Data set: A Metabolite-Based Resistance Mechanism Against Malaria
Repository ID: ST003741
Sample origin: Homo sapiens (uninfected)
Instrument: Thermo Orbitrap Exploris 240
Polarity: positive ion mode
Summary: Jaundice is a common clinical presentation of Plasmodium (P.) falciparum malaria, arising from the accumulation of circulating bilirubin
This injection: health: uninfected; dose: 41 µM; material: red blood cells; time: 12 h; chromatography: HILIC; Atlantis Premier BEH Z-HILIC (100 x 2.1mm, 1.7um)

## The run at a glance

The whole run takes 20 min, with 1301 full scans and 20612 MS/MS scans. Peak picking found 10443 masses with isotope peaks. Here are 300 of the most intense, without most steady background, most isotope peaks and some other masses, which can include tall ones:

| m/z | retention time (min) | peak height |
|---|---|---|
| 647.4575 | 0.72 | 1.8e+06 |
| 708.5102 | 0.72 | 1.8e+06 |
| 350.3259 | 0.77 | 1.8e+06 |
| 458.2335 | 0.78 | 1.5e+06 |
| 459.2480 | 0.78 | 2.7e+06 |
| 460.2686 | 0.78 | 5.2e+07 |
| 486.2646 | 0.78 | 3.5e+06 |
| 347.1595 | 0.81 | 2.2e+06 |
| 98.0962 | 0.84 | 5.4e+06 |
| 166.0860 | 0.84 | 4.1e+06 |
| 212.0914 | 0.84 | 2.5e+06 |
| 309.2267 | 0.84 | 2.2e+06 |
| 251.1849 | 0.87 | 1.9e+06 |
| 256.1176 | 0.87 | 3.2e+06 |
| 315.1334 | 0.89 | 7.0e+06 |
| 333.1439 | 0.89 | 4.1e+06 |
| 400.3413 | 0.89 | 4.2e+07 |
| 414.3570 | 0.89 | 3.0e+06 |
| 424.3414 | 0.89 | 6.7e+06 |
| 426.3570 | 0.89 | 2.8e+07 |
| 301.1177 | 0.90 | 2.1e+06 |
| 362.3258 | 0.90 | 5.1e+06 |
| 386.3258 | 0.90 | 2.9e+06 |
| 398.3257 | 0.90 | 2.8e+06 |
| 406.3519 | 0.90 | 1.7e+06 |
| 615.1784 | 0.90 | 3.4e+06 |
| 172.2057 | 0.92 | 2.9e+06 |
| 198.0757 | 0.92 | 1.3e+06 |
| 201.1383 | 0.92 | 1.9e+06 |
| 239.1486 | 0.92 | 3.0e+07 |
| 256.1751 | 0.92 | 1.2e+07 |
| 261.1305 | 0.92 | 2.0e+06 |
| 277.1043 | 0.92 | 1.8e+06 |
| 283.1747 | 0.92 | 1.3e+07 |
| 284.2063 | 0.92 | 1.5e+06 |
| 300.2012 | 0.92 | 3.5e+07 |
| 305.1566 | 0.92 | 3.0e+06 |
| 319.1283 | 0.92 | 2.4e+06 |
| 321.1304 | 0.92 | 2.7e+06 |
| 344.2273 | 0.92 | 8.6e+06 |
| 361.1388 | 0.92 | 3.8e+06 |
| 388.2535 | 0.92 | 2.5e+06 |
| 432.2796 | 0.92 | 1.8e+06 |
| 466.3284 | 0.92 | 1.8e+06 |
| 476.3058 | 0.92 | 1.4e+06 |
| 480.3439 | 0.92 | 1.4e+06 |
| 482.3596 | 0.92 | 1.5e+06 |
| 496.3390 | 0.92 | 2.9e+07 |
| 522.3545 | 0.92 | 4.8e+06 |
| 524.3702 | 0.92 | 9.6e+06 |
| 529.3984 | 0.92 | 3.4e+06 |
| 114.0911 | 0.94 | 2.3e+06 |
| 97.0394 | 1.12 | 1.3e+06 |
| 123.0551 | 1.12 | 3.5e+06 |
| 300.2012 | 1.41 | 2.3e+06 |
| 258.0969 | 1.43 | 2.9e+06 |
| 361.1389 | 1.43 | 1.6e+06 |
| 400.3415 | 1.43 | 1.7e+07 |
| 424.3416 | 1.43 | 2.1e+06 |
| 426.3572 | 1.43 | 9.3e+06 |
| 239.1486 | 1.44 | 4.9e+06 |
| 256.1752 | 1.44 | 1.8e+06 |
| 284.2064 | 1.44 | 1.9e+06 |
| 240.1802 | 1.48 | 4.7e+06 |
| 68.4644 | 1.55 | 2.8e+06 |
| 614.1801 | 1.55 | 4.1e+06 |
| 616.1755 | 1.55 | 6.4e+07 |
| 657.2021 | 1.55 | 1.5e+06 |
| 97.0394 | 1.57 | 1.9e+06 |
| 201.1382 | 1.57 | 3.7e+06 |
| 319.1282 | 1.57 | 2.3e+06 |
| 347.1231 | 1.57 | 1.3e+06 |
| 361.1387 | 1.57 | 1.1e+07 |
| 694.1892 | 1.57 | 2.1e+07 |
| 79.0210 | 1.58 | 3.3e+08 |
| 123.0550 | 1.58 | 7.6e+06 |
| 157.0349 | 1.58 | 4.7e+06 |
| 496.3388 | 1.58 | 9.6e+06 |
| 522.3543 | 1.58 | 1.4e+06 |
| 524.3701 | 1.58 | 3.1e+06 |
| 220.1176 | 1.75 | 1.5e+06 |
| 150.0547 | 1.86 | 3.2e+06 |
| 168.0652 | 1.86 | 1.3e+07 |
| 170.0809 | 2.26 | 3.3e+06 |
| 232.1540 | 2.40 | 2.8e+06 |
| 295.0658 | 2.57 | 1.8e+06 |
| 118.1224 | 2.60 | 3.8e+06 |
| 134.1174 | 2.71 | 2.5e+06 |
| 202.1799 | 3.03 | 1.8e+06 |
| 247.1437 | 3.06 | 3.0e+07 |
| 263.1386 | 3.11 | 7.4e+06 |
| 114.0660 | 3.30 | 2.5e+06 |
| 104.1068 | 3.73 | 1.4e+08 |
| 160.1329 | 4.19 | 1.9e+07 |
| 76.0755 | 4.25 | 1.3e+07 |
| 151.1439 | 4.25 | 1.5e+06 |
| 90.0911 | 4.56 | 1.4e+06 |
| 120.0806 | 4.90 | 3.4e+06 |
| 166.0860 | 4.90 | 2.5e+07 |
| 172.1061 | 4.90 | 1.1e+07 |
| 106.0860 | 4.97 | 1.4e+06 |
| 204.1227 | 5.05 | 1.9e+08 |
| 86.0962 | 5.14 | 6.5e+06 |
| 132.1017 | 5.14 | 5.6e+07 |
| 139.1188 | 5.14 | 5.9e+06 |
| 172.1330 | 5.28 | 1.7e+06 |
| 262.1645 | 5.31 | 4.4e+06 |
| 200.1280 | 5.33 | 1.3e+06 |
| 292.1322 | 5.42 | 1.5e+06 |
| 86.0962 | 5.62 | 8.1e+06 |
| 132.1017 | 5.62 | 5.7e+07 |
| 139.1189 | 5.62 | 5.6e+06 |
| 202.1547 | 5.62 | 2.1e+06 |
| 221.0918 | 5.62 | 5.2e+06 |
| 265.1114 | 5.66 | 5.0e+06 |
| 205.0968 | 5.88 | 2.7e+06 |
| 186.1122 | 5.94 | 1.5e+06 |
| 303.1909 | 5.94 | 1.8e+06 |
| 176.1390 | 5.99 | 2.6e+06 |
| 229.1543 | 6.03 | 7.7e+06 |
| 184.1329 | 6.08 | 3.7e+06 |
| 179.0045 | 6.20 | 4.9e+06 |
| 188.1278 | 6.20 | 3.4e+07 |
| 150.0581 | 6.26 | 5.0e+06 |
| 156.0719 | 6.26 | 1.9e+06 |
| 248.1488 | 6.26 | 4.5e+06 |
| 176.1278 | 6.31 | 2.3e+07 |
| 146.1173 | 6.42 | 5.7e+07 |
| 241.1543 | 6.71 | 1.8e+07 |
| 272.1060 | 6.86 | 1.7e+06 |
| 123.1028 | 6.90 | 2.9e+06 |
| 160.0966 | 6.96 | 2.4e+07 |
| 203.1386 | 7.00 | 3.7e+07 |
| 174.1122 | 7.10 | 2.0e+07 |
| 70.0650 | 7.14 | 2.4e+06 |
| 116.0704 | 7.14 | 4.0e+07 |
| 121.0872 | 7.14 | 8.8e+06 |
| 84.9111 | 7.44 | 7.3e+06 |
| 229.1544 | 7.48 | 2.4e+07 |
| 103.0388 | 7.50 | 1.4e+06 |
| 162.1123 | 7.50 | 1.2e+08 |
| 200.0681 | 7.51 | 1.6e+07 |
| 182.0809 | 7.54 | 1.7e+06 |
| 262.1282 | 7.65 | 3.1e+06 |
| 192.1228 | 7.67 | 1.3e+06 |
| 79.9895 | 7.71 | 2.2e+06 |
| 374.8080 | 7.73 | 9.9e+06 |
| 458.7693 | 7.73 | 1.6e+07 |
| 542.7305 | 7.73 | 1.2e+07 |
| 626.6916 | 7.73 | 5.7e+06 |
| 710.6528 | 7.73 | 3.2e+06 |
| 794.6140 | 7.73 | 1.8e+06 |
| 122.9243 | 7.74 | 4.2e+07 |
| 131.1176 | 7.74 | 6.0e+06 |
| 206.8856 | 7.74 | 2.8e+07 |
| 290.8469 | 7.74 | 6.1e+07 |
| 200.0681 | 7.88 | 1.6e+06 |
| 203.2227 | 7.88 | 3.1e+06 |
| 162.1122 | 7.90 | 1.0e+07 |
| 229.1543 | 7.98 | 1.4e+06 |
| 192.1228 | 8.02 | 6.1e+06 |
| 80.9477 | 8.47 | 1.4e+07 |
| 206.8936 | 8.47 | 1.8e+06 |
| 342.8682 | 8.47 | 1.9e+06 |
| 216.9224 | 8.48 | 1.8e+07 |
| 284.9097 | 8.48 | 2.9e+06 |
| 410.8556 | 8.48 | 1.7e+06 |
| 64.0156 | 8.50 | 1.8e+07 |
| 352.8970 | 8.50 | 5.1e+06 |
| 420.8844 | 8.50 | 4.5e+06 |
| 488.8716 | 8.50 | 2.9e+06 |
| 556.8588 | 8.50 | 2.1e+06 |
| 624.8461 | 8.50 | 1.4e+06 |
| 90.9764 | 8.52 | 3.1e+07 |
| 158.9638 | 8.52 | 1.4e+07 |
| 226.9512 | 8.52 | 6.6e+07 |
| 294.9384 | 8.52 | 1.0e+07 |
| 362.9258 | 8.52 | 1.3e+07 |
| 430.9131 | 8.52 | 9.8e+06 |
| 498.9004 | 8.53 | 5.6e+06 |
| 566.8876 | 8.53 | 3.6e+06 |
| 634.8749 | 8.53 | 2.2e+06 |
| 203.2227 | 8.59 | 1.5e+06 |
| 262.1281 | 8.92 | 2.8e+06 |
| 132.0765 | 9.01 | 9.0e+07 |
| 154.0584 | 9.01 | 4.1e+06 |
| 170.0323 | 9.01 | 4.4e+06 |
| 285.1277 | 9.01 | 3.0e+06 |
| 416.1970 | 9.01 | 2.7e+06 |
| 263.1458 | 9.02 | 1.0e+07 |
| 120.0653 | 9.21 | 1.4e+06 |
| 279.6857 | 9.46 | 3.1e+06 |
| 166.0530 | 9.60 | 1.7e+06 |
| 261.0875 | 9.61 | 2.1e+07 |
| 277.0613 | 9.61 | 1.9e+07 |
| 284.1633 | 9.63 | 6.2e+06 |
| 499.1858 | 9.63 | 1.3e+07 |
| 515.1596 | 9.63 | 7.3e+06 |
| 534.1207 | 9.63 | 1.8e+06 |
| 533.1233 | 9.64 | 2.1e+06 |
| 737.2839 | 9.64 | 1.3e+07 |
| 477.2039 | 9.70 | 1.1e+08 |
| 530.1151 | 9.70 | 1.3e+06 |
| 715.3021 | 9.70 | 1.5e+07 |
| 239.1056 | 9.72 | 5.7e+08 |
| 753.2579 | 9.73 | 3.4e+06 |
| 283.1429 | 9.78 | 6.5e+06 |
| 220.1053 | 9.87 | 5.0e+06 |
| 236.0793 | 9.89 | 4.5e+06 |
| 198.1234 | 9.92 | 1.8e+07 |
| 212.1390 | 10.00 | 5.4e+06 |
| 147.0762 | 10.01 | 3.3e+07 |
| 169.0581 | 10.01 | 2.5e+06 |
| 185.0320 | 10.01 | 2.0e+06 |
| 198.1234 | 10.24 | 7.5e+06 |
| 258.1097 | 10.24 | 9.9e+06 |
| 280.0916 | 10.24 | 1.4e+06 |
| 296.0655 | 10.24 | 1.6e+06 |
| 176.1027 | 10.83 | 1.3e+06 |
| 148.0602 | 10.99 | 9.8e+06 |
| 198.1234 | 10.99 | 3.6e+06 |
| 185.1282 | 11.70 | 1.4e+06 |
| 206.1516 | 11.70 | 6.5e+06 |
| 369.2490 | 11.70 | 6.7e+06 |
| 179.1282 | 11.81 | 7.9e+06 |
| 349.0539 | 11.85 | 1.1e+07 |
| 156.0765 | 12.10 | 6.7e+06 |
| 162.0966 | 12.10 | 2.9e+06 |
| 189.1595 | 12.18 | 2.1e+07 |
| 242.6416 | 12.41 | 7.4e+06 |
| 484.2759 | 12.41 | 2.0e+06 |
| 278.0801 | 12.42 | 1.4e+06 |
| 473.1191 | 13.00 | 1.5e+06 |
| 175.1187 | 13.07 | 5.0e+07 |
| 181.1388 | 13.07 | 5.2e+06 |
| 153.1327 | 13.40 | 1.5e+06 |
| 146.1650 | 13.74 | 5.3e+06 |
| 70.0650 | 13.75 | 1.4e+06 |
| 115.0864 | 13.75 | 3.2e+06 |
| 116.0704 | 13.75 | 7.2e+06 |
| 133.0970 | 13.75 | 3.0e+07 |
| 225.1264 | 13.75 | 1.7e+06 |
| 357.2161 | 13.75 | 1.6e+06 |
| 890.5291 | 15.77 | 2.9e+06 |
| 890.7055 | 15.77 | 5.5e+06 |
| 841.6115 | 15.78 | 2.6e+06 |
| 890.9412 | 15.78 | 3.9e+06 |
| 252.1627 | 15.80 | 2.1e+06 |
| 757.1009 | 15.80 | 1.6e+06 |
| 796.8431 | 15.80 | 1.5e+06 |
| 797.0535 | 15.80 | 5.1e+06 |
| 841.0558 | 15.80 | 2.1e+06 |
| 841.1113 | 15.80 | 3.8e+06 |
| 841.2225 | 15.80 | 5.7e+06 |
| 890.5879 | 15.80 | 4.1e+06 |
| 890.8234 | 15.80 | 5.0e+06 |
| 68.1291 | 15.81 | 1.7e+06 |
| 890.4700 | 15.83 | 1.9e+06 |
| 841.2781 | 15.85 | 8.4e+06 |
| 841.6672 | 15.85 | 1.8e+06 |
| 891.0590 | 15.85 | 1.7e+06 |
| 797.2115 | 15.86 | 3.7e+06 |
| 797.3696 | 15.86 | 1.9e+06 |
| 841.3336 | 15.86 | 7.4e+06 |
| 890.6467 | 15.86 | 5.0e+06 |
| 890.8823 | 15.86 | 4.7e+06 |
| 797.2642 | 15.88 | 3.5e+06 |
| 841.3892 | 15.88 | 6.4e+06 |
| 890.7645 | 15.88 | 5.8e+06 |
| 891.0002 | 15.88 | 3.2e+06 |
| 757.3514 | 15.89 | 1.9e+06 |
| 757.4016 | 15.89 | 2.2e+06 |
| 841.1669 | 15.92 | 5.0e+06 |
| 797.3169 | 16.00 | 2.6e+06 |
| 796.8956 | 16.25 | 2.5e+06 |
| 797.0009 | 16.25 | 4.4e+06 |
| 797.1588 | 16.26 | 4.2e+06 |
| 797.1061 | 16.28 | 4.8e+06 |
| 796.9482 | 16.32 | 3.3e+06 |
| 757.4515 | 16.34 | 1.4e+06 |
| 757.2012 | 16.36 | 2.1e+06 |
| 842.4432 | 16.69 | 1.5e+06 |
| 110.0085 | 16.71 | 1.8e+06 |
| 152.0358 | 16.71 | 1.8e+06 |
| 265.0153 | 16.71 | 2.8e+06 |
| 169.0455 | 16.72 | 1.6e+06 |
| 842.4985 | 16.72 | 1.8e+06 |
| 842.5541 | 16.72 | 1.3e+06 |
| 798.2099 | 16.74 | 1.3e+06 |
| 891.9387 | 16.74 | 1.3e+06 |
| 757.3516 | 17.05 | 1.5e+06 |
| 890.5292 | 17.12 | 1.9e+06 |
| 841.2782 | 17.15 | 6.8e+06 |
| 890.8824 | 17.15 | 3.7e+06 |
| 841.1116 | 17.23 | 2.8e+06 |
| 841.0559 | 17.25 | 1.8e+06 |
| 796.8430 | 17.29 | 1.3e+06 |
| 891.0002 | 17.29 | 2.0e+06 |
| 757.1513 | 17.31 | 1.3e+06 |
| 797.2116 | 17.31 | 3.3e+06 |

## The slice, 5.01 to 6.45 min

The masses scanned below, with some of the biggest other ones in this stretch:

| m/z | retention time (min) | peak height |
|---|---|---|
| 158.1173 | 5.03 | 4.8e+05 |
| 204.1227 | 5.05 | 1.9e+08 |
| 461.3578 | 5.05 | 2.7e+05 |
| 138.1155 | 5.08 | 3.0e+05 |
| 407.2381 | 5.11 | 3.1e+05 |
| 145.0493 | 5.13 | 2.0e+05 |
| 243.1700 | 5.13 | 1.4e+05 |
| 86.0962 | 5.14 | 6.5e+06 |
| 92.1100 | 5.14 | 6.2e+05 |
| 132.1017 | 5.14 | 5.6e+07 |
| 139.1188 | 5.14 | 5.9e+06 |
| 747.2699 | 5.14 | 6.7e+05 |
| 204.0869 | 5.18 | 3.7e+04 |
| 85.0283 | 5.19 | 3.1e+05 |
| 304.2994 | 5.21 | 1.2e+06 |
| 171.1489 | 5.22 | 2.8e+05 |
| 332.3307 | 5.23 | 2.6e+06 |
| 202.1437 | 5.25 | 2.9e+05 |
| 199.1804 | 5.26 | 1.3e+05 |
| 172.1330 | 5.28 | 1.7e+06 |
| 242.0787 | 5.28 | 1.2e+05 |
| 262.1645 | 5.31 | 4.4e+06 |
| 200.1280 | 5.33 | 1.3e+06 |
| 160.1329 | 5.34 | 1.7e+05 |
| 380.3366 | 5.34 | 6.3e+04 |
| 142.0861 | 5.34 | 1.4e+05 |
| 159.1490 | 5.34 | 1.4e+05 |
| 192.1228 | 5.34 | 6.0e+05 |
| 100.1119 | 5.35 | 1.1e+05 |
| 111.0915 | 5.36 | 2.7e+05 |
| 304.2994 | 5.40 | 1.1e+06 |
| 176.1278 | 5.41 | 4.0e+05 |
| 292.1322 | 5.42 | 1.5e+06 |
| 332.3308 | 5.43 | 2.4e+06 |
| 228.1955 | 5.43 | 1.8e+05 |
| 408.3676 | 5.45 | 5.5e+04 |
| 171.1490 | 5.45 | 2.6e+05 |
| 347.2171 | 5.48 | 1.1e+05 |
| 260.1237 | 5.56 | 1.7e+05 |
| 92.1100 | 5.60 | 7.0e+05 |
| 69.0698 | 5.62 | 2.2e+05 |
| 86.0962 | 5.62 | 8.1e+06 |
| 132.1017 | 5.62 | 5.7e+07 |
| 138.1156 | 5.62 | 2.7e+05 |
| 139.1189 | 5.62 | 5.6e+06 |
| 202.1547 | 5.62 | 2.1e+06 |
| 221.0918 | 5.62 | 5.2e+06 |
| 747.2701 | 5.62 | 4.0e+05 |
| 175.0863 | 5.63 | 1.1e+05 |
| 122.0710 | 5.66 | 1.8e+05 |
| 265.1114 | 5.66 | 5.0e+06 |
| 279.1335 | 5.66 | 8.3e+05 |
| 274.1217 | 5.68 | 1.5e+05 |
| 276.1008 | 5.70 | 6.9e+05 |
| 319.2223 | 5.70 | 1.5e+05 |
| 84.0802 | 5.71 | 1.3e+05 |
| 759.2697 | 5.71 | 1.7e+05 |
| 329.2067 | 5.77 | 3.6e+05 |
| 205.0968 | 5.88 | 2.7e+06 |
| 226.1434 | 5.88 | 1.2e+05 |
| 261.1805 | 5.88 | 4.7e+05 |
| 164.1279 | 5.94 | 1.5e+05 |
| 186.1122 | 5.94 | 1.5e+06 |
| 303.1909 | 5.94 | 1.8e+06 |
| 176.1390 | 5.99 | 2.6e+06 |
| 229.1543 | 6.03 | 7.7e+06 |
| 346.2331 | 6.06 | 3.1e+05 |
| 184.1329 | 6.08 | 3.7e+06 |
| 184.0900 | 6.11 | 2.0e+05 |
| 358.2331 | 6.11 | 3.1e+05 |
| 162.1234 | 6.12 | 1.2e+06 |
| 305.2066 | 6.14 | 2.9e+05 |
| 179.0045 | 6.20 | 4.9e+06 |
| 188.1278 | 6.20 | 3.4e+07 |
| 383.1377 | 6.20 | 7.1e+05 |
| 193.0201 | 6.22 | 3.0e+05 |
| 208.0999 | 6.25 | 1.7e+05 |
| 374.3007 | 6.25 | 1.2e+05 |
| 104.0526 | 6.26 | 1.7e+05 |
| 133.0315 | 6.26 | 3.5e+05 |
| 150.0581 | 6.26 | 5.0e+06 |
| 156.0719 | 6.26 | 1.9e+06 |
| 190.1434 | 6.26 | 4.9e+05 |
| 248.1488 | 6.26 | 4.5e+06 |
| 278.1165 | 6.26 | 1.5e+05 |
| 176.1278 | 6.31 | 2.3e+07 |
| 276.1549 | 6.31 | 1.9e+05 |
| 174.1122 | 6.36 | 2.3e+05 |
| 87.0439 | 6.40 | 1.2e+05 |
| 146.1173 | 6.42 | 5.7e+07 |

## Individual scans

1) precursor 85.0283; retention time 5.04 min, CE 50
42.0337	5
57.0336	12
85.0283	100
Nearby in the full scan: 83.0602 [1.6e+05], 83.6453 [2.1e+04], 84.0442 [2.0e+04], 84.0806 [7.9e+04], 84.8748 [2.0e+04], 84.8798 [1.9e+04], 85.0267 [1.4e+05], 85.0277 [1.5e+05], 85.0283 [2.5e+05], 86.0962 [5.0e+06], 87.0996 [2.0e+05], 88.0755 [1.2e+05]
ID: Ion formula C4H5O2+; adduct and structure open. (p = 0.99).
Fragment ions:
- 57.0336 = C3H5O+ (CO lost)
- 85.0283 = precursor
Structure candidates for C4H4O2 [M+H]+, most likely first:
- 2(5H)-Furanone, O=C1C=CCO1 0.07
- 3-methylcyclopropane-1,2-dione, CC1C(=O)C1=O 0.03
- something else 0.90

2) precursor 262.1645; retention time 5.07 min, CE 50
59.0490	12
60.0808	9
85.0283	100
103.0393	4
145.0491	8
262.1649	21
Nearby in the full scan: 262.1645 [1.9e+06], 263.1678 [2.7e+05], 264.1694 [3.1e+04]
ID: [M+H]+ of CAR 5:0;O, C12H23NO5 (rule-based lipid annotation).
Fragment ions:
- 59.0490 = C3H7O+
- 60.0808 = C3H10N+
- 85.0283 = C4H5O2+
- 145.0491 = C6H9O4+
- 262.1649 = precursor

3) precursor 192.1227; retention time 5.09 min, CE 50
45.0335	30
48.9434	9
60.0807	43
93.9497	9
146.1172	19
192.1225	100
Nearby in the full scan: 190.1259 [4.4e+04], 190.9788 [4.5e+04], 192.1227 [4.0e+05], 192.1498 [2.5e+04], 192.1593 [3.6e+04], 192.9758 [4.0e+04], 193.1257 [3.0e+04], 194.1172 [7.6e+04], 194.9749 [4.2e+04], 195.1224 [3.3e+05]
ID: Ion formula C8H18NO4+; adduct and structure open. (p = 0.98).
Fragment ions:
- 45.0335 = C2H5O+
- 60.0807 = C3H10N+
- 146.1172 = C7H16NO2+ (CH2O2 lost)
- 192.1225 = precursor

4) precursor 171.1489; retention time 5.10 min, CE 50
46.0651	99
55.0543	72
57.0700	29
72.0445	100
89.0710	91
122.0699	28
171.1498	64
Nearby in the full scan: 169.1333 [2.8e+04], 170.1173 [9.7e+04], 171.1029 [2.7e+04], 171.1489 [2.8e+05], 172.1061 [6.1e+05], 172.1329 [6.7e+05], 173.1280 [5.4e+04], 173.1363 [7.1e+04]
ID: C9H18N2O, seen as [M+H]+; assigned to 3-Cyclohexyl-1,1-dimethylurea, CN(C)C(=O)NC1CCCCC1. (p = 0.90). Likely class: Organic carbonic acids and derivatives.
Fragment ions:
- 46.0651 = C2H8N+
- 55.0543 = C4H7+
- 57.0700 = C4H9+
- 72.0445 = C3H6NO+ (C6H13N lost)
- 89.0710 = C3H9N2O+ (C6H10 lost)
- 171.1498 = precursor
Structure candidates for C9H18N2O [M+H]+, most likely first:
- 3-Cyclohexyl-1,1-dimethylurea, CN(C)C(=O)NC1CCCCC1 0.90
- something else 0.10

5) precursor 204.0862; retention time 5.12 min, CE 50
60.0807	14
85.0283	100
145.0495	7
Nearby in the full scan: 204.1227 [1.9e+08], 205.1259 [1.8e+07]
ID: Ion formula C8H14NO5+; adduct and structure open. (p = 0.92).
Fragment ions:
- 60.0807 = C3H10N+
- 85.0283 = C4H5O2+
- 145.0495 = C6H9O4+ (C2H5NO lost)

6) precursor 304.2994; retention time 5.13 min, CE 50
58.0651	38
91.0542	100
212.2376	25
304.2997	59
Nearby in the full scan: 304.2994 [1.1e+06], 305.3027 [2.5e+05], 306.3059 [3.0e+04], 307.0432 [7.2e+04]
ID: Benzododecinium, CCCCCCCCCCCC[N+](C)(C)Cc1ccccc1 or a close isomer (C21H38N, [M]+). (p = 0.97). Likely class: Benzene and substituted derivatives.
Fragment ions:
- 58.0651 = C3H8N+
- 91.0542 = C7H7+
- 212.2376 = C14H30N+ (C7H8 lost)
- 304.2997 = precursor

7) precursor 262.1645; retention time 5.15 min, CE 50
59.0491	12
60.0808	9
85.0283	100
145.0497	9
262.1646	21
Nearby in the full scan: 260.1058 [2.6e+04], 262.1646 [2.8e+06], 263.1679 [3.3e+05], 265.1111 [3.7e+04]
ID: CAR 5:0;O, C12H23NO5, [M+H]+; acylcarnitine by its class-specific fragments. Only the carbons, unsaturation and extra oxygens of the chain are known.
Fragment ions:
- 59.0491 = C3H7O+
- 60.0808 = C3H10N+
- 85.0283 = C4H5O2+
- 145.0497 = C6H9O4+
- 262.1646 = precursor

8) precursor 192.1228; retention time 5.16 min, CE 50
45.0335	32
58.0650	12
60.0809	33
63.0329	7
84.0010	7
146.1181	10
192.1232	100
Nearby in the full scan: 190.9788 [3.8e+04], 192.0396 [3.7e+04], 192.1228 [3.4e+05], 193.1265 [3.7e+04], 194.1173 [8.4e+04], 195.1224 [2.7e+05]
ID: Ion formula C8H18NO4+; adduct and structure open. (p = 1.00).
Fragment ions:
- 45.0335 = C2H5O+
- 58.0650 = C3H8N+
- 60.0809 = C3H10N+
- 146.1181 = C7H16NO2+ (CH2O2 lost)
- 192.1232 = precursor

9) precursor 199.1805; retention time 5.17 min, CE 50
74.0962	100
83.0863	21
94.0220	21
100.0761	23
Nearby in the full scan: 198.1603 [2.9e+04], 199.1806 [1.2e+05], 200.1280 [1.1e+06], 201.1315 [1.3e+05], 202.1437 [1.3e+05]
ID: Likely formula C11H22N2O ([M+H]+, ion C11H23N2O+). (p = 0.94). Likely class: Organic carbonic acids and derivatives.
Fragment ions:
- 74.0962 = C4H12N+
- 83.0863 = C6H11+
- 100.0761 = C5H10NO+ (C6H13N lost)
Structure candidates for C11H22N2O [M+H]+, most likely first:
- 3-cyclohexyl-1,1-diethylurea, CCN(CC)C(=O)NC1CCCCC1 0.20
- something else 0.80

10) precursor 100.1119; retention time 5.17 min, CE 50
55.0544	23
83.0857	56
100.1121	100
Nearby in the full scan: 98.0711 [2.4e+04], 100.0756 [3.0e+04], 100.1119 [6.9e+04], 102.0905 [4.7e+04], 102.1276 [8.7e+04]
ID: Ion formula C6H14N+; adduct and structure open. (p = 1.00).
Fragment ions:
- 55.0544 = C4H7+ (C2H7N lost)
- 83.0857 = C6H11+ (NH3 lost)
- 100.1121 = precursor

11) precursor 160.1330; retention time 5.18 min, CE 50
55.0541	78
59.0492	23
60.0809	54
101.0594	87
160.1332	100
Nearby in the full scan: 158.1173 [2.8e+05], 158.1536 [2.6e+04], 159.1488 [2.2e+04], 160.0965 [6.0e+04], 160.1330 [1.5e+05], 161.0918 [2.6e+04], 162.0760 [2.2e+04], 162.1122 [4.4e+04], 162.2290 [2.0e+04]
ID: Ion formula C8H18NO2+; adduct and structure open. (p = 1.00).
Fragment ions:
- 55.0541 = C4H7+
- 59.0492 = C3H7O+
- 60.0809 = C3H10N+
- 101.0594 = C5H9O2+ (C3H9N lost)
- 160.1332 = precursor

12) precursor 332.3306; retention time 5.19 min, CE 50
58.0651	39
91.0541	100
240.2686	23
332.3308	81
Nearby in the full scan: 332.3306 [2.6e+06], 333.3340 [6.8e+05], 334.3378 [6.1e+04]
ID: Ion formula C23H42N+; adduct and structure open. (p = 1.00). Likely class: Benzene and substituted derivatives.
Fragment ions:
- 58.0651 = C3H8N+
- 91.0541 = C7H7+
- 240.2686 = C16H34N+ (C7H8 lost)
- 332.3308 = precursor

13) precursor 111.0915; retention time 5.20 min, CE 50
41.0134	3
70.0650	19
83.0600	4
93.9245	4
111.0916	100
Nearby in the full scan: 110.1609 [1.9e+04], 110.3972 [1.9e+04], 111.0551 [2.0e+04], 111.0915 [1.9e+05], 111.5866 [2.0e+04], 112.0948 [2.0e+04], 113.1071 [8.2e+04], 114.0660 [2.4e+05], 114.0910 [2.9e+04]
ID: Ion formula C6H11N2+; adduct and structure open. (p = 0.99).
Fragment ions:
- 70.0650 = C4H8N+ (C2H3N lost)
- 83.0600 = C4H7N2+ (C2H4 lost)
- 111.0916 = precursor

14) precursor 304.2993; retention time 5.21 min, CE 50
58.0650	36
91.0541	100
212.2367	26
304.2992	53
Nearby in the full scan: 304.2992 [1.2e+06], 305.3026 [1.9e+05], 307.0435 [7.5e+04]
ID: Benzododecinium, CCCCCCCCCCCC[N+](C)(C)Cc1ccccc1 or a close isomer (C21H38N, [M]+). (p = 0.97). Likely class: Benzene and substituted derivatives.
Fragment ions:
- 58.0650 = C3H8N+
- 91.0541 = C7H7+
- 212.2367 = C14H30N+ (C7H8 lost)
- 304.2992 = precursor

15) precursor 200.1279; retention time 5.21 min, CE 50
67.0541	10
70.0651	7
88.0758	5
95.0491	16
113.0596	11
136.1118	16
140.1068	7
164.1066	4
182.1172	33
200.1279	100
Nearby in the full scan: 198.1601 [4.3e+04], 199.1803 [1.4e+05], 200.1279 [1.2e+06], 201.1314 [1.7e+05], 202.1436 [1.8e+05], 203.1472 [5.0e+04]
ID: Likely formula C10H17NO3 ([M+H]+, ion C10H18NO3+). (p = 0.98).
Fragment ions:
- 67.0541 = C5H7+
- 70.0651 = C4H8N+
- 88.0758 = C4H10NO+
- 95.0491 = C6H7O+
- 113.0596 = C6H9O2+ (C4H9NO lost)
- 136.1118 = C9H14N+ (CH2O2 + H2O lost)
- 140.1068 = C8H14NO+ (C2H4O2 lost)
- 164.1066 = C10H14NO+ (2 H2O lost)
- 182.1172 = C10H16NO2+ (H2O lost)
- 200.1279 = precursor

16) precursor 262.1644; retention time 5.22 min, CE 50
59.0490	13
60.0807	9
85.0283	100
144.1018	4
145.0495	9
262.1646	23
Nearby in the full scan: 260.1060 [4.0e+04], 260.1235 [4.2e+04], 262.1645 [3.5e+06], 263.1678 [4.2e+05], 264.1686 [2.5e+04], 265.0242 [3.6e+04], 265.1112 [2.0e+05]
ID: [M+H]+ of CAR 5:0;O, C12H23NO5 (rule-based lipid annotation). Only the carbons, unsaturation and extra oxygens of the chain are known.
Fragment ions:
- 59.0490 = C3H7O+
- 60.0807 = C3H10N+
- 85.0283 = C4H5O2+
- 145.0495 = C6H9O4+
- 262.1646 = precursor

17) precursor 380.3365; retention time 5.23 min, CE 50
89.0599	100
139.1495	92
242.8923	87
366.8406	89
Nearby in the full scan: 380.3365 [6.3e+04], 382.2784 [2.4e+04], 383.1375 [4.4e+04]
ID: [M+NH4]+ of C20H42O5; a weak lead is 3,6,9,12-Tetraoxatetracosan-1-ol, CCCCCCCCCCCCOCCOCCOCCOCCO or something close to it.

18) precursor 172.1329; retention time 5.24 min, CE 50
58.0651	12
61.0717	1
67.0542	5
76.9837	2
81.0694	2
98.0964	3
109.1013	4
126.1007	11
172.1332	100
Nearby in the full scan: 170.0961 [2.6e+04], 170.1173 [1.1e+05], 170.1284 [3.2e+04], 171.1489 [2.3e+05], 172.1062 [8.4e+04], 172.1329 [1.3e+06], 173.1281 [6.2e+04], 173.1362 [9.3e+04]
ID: Ion formula C9H18NO2+; adduct and structure open. (p = 1.00).
Fragment ions:
- 58.0651 = C3H8N+
- 67.0542 = C5H7+
- 81.0694 = C6H9+ (C3H9NO2 lost)
- 98.0964 = C6H12N+ (C3H6O2 lost)
- 109.1013 = C8H13+ (CH5NO2 lost)
- 172.1332 = precursor

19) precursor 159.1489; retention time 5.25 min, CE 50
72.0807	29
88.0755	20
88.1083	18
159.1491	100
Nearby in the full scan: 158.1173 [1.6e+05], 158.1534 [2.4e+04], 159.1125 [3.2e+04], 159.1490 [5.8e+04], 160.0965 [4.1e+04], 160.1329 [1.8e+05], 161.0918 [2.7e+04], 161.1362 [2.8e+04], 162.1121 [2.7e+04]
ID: Likely formula C8H18N2O ([M+H]+, ion C8H19N2O+). (p = 0.90).
Fragment ions:
- 72.0807 = C4H10N+ (C4H9NO lost)
- 88.0755 = C4H10NO+ (C4H9N lost)
- 159.1491 = precursor

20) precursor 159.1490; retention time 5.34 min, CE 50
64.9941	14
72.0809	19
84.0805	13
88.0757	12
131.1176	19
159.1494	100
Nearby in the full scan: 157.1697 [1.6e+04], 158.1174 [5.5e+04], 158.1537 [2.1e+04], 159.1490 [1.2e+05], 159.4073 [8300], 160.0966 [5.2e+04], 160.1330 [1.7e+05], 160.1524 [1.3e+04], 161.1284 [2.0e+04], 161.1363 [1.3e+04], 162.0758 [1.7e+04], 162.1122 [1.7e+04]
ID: Likely formula C8H18N2O ([M+H]+, ion C8H19N2O+). (p = 0.90).
Fragment ions:
- 72.0809 = C4H10N+ (C4H9NO lost)
- 84.0805 = C5H10N+ (C3H9NO lost)
- 88.0757 = C4H10NO+ (C4H9N lost)
- 131.1176 = C6H15N2O+ (C2H4 lost)
- 159.1494 = precursor
Structure candidates for C8H18N2O [M+H]+, most likely first:
- 2-(4-ethylpiperazin-1-yl)ethanol, CCN1CCN(CCO)CC1 0.28
- something else 0.72

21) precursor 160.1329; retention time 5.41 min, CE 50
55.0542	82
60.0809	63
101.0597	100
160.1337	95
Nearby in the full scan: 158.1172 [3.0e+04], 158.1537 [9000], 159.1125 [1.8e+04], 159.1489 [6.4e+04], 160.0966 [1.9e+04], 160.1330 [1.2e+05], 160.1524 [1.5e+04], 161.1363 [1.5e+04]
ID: Ion formula C8H18NO2+; adduct and structure open. (p = 1.00).
Fragment ions:
- 55.0542 = C4H7+
- 60.0809 = C3H10N+
- 101.0597 = C5H9O2+ (C3H9N lost)
- 160.1337 = precursor

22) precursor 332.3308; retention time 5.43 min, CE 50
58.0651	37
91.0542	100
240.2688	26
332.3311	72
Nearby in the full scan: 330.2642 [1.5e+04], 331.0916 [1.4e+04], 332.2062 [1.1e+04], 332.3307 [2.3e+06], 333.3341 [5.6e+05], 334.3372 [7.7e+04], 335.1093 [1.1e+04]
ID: Benzyl-dimethyl-tetradecylammonium, CCCCCCCCCCCCCC[N+](C)(C)Cc1ccccc1 or a close isomer (C23H42N, [M]+). (p = 0.97). Likely class: Benzene and substituted derivatives.
Fragment ions:
- 58.0651 = C3H8N+
- 91.0542 = C7H7+
- 240.2688 = C16H34N+ (C7H8 lost)
- 332.3311 = precursor

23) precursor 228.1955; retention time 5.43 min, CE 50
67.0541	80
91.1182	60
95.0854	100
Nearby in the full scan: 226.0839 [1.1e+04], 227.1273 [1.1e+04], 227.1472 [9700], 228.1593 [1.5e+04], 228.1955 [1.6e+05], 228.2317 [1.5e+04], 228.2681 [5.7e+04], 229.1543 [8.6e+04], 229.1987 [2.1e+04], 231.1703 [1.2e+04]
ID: Ion formula C13H26NO2+; adduct and structure open. (p = 0.99).
Fragment ions:
- 67.0541 = C5H7+
- 95.0854 = C7H11+

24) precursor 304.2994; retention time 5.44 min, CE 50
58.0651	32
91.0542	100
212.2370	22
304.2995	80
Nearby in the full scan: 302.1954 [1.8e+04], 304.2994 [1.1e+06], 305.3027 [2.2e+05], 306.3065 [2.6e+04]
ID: Ion formula C21H38N+; adduct and structure open. (p = 1.00). Likely class: Benzene and substituted derivatives.
Fragment ions:
- 58.0651 = C3H8N+
- 91.0542 = C7H7+
- 212.2370 = C14H30N+ (C7H8 lost)
- 304.2995 = precursor

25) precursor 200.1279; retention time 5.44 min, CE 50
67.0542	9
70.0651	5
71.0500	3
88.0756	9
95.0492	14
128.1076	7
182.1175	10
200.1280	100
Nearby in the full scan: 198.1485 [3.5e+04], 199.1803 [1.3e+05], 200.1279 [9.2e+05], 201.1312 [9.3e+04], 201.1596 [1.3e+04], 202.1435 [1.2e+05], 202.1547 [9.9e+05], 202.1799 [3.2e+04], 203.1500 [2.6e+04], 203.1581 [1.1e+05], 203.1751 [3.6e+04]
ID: Likely formula C10H17NO3 ([M+H]+, ion C10H18NO3+). (p = 0.91).
Fragment ions:
- 67.0542 = C5H7+
- 70.0651 = C4H8N+
- 71.0500 = C4H7O+
- 88.0756 = C4H10NO+
- 95.0492 = C6H7O+
- 128.1076 = C7H14NO+ (C3H4O2 lost)
- 182.1175 = C10H16NO2+ (H2O lost)
- 200.1280 = precursor
Structure candidates for C10H17NO3 [M+H]+, most likely first:
- 2-(3-hydroxypyrrolidin-1-yl)cyclopentane-1-carboxylic acid, O=C(O)C1CCCC1N1CCC(O)C1 0.22
- 2-morpholin-4-ylcyclopentane-1-carboxylic acid, O=C(O)C1CCCC1N1CCOCC1 0.07
- something else 0.71

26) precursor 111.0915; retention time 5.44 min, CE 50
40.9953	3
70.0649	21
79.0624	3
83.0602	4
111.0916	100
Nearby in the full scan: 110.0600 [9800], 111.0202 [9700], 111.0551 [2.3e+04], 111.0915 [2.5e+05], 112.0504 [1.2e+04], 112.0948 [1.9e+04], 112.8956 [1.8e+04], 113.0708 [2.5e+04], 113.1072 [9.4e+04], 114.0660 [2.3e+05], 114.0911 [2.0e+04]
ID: Ion formula C6H11N2+; adduct and structure open. (p = 0.99).
Fragment ions:
- 70.0649 = C4H8N+ (C2H3N lost)
- 83.0602 = C4H7N2+ (C2H4 lost)
- 111.0916 = precursor

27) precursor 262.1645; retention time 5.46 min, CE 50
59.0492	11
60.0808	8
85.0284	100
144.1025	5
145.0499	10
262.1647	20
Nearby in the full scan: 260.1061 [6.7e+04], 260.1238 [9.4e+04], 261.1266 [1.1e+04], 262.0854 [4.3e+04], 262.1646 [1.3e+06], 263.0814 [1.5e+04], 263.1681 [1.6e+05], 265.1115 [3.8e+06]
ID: CAR 5:0;O, C12H23NO5, [M+H]+; acylcarnitine by its class-specific fragments.
Fragment ions:
- 59.0492 = C3H7O+
- 60.0808 = C3H10N+
- 85.0284 = C4H5O2+
- 144.1025 = C7H14NO2+
- 145.0499 = C6H9O4+
- 262.1647 = precursor

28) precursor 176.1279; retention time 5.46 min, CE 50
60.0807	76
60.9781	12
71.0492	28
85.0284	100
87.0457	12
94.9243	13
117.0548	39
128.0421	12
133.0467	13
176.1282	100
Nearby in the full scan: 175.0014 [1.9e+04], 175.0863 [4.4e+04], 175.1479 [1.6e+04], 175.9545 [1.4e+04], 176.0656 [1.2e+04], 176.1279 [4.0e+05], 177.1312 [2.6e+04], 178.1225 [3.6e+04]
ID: Ion formula C8H18NO3+; adduct and structure open. (p = 1.00).
Fragment ions:
- 60.0807 = C3H10N+
- 71.0492 = C4H7O+
- 85.0284 = C4H5O2+
- 117.0548 = C5H9O3+ (C3H9N lost)
- 176.1282 = precursor
Structure candidates for C8H18NO3 [M]+, most likely first:
- (3-carboxy-2-methoxypropyl)-trimethylazanium, COC(CC(=O)O)C[N+](C)(C)C 0.11
- [(2R)-2-hydroxy-4-methoxy-4-oxobutyl]-trimethylazanium, COC(=O)CC(O)C[N+](C)(C)C 0.04
- something else 0.85

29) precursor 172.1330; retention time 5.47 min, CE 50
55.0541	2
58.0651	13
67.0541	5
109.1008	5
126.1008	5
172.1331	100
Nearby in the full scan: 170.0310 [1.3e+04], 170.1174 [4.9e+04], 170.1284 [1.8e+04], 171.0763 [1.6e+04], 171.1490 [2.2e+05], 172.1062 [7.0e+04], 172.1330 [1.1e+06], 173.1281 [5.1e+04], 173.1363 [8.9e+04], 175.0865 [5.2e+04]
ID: Ion formula C9H18NO2+; adduct and structure open. (p = 1.00).
Fragment ions:
- 55.0541 = C4H7+
- 58.0651 = C3H8N+
- 67.0541 = C5H7+
- 109.1008 = C8H13+ (CH5NO2 lost)
- 172.1331 = precursor

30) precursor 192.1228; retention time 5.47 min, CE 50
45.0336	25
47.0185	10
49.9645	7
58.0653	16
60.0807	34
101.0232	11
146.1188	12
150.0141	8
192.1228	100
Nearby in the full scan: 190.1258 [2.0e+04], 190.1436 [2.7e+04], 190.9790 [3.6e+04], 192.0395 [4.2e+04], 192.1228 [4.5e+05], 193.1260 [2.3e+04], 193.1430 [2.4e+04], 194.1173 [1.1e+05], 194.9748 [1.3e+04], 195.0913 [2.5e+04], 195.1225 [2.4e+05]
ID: Ion formula C8H18NO4+; adduct and structure open. (p = 1.00).
Fragment ions:
- 45.0336 = C2H5O+
- 58.0653 = C3H8N+
- 60.0807 = C3H10N+
- 101.0232 = C4H5O3+
- 192.1228 = precursor

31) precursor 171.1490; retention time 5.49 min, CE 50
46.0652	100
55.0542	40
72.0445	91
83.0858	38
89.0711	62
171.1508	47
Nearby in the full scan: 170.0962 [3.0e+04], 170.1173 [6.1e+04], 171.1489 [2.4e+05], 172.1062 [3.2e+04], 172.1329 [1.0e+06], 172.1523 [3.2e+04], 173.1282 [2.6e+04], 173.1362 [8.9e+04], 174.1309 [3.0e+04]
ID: C9H18N2O, seen as [M+H]+; assigned to 3-Cyclohexyl-1,1-dimethylurea, CN(C)C(=O)NC1CCCCC1. (p = 0.92). Likely class: Organic carbonic acids and derivatives.
Fragment ions:
- 46.0652 = C2H8N+
- 55.0542 = C4H7+
- 72.0445 = C3H6NO+ (C6H13N lost)
- 83.0858 = C6H11+ (piece *C1CCCCC1)
- 89.0711 = C3H9N2O+ (C6H10 lost)
- 171.1508 = precursor
Structure candidates for C9H18N2O [M+H]+, most likely first:
- 3-Cyclohexyl-1,1-dimethylurea, CN(C)C(=O)NC1CCCCC1 0.92
- something else 0.08

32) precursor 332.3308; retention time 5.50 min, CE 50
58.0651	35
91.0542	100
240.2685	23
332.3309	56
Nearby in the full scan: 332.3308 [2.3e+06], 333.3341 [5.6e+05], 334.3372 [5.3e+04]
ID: Benzyl-dimethyl-tetradecylammonium, CCCCCCCCCCCCCC[N+](C)(C)Cc1ccccc1 or a close isomer (C23H42N, [M]+). (p = 0.97). Likely class: Benzene and substituted derivatives.
Fragment ions:
- 58.0651 = C3H8N+
- 91.0542 = C7H7+
- 240.2685 = C16H34N+ (C7H8 lost)
- 332.3309 = precursor

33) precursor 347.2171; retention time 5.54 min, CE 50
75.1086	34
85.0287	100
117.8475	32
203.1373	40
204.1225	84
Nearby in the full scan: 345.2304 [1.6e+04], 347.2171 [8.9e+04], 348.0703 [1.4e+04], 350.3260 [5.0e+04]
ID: Ion formula C16H31N2O6+; adduct and structure open. (p = 0.93).
Fragment ions:
- 85.0287 = C4H5O2+
- 204.1225 = C9H18NO4+

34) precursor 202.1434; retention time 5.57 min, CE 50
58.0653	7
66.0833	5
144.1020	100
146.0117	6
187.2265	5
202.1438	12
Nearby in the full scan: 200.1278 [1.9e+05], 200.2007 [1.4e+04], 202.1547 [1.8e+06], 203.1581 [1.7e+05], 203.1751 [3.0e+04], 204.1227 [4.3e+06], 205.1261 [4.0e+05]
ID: Ion formula C10H20NO3+; adduct and structure open. (p = 0.99).
Fragment ions:
- 58.0653 = C3H8N+
- 144.1020 = C7H14NO2+ (C3H6O lost)
- 202.1438 = precursor

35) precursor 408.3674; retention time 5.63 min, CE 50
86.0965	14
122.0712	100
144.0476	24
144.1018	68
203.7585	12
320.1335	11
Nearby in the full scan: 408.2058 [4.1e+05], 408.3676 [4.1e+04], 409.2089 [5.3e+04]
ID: Small ions: 144.1018 C7H14NO2+, 122.0712 C6H8N3+, 86.0965 C5H12N+. Formula: undetermined. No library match. The spectrum may be mixed.

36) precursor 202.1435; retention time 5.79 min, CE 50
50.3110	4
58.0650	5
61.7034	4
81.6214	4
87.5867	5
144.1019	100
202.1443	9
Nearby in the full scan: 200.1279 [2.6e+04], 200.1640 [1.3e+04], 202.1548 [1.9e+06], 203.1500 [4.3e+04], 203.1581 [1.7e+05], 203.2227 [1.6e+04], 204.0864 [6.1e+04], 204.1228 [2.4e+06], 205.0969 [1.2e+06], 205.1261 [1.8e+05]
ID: Ion formula C10H20NO3+; adduct and structure open. (p = 0.99) The spectrum may be mixed.
Fragment ions:
- 58.0650 = C3H8N+
- 144.1019 = C7H14NO2+ (C3H6O lost)
- 202.1443 = precursor

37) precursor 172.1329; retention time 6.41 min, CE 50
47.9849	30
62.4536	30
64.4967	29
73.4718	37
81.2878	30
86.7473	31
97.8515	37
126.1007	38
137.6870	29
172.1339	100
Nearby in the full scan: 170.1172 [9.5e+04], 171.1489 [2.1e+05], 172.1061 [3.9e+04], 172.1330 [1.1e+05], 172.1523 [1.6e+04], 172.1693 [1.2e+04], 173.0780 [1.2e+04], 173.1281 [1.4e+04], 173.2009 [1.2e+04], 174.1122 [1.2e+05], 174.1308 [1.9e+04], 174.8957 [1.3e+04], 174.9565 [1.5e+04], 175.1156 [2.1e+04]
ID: Ion formula C9H18NO2+; adduct and structure open. This scan alone may not settle the call. Some main peaks are unassigned, so the spectrum may be mixed.

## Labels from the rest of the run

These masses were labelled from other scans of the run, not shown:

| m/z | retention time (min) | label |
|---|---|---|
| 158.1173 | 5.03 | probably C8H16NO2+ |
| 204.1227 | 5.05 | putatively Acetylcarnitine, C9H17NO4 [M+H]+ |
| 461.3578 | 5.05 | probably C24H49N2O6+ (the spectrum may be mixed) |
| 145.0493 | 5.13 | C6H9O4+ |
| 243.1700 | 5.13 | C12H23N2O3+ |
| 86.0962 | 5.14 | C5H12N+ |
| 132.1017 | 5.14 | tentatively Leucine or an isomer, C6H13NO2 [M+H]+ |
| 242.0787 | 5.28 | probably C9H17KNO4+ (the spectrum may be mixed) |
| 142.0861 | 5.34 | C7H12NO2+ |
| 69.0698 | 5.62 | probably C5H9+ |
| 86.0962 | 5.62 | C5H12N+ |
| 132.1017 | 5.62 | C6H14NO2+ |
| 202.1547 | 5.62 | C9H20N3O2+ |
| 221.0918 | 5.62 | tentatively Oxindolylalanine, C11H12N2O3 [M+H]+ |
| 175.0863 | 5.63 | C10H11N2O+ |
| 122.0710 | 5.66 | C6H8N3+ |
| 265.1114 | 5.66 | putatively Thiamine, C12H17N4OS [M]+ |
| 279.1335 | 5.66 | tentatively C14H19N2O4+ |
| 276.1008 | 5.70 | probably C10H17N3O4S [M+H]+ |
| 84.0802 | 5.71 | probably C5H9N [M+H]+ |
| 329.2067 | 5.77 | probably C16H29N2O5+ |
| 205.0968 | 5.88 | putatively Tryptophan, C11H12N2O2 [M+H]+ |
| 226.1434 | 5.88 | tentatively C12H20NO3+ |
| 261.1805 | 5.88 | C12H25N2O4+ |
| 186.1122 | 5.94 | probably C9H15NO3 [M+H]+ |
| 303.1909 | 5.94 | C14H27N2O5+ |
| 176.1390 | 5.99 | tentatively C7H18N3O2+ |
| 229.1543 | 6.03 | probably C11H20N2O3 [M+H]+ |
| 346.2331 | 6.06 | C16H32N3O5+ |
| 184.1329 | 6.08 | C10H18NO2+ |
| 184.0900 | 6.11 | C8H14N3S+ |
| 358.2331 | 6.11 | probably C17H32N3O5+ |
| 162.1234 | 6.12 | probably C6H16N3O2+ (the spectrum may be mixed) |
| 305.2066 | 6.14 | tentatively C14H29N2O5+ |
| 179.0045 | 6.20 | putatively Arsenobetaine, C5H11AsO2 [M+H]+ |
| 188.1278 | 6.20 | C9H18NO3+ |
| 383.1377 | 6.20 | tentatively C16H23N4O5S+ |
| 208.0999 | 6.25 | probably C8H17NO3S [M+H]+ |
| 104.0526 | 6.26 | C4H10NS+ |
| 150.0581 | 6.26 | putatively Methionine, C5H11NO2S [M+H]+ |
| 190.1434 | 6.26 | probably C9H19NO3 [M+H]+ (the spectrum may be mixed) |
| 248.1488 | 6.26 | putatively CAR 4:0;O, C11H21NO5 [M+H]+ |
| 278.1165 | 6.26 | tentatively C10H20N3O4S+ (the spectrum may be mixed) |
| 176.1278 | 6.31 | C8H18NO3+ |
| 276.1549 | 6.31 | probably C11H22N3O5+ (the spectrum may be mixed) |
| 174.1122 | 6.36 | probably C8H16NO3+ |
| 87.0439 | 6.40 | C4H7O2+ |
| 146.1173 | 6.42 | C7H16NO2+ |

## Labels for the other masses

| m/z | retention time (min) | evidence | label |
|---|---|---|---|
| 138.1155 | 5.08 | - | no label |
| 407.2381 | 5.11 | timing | probably [2M+H]+ of the molecule that gives 204.1227 (putatively Acetylcarnitine) |
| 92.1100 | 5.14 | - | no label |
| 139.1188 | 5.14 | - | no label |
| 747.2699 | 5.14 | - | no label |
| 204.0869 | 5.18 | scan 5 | C8H14NO5+ |
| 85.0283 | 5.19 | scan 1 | C4H5O2+ |
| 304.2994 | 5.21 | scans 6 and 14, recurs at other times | Benzododecinium or an isomer, C21H38N [M]+, usually a lab contaminant (perhaps background, or a peak's tail) |
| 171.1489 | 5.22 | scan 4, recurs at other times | 3-Cyclohexyl-1,1-dimethylurea, C9H18N2O [M+H]+ (perhaps background, or a peak's tail) |
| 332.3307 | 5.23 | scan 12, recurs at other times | C23H42N+ (perhaps background, or a peak's tail) |
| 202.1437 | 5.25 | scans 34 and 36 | C10H20NO3+ |
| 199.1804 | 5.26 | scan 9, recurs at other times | probably C11H22N2O [M+H]+ (perhaps background, or a peak's tail) |
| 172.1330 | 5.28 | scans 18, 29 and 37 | C9H18NO2+ |
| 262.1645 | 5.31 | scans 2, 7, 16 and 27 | CAR 5:0;O, C12H23NO5 [M+H]+ |
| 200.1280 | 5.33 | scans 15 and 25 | probably C10H17NO3 [M+H]+ |
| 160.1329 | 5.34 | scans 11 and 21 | C8H18NO2+ |
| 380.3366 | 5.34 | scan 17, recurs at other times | tentatively 3,6,9,12-Tetraoxatetracosan-1-ol or an isomer, C20H42O5 [M+NH4]+, usually a lab contaminant (perhaps background, or a peak's tail) |
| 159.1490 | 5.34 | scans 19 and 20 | probably C8H18N2O [M+H]+ |
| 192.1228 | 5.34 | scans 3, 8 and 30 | C8H18NO4+ |
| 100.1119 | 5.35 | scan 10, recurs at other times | C6H14N+ (perhaps background, or a peak's tail) |
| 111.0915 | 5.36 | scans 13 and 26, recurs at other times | C6H11N2+ (perhaps background, or a peak's tail) |
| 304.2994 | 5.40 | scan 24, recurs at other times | C21H38N+ (perhaps background, or a peak's tail) |
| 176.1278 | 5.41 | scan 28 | C8H18NO3+ |
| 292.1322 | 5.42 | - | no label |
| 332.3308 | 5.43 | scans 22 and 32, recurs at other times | Benzyl-dimethyl-tetradecylammonium or an isomer, C23H42N [M]+, usually a lab contaminant (perhaps background, or a peak's tail) |
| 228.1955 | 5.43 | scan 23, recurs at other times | C13H26NO2+ (perhaps background, or a peak's tail) |
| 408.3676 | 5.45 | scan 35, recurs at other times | no label (perhaps background, or a peak's tail) |
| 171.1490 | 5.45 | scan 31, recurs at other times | 3-Cyclohexyl-1,1-dimethylurea, C9H18N2O [M+H]+ (perhaps background, or a peak's tail) |
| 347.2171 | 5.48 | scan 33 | C16H31N2O6+ |
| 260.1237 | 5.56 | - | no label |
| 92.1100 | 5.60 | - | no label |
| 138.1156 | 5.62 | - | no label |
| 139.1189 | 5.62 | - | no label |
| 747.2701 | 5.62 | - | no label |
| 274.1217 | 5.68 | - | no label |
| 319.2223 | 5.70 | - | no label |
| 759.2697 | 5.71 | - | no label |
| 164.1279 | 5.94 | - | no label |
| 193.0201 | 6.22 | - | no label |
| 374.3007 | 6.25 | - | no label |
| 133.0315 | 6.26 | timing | probably [M+H-NH3]+ of the molecule that gives 150.0581 (putatively Methionine) |
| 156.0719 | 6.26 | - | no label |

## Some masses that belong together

- At 5.05 min, 2 masses probably come from one molecule, putatively Acetylcarnitine (C9H17NO4): 204.1227 [M+H]+ and 407.2381 [2M+H]+.
- At 6.26 min, 2 masses probably come from one molecule, putatively Methionine (C5H11NO2S): 150.0581 [M+H]+ and 133.0315 [M+H-NH3]+.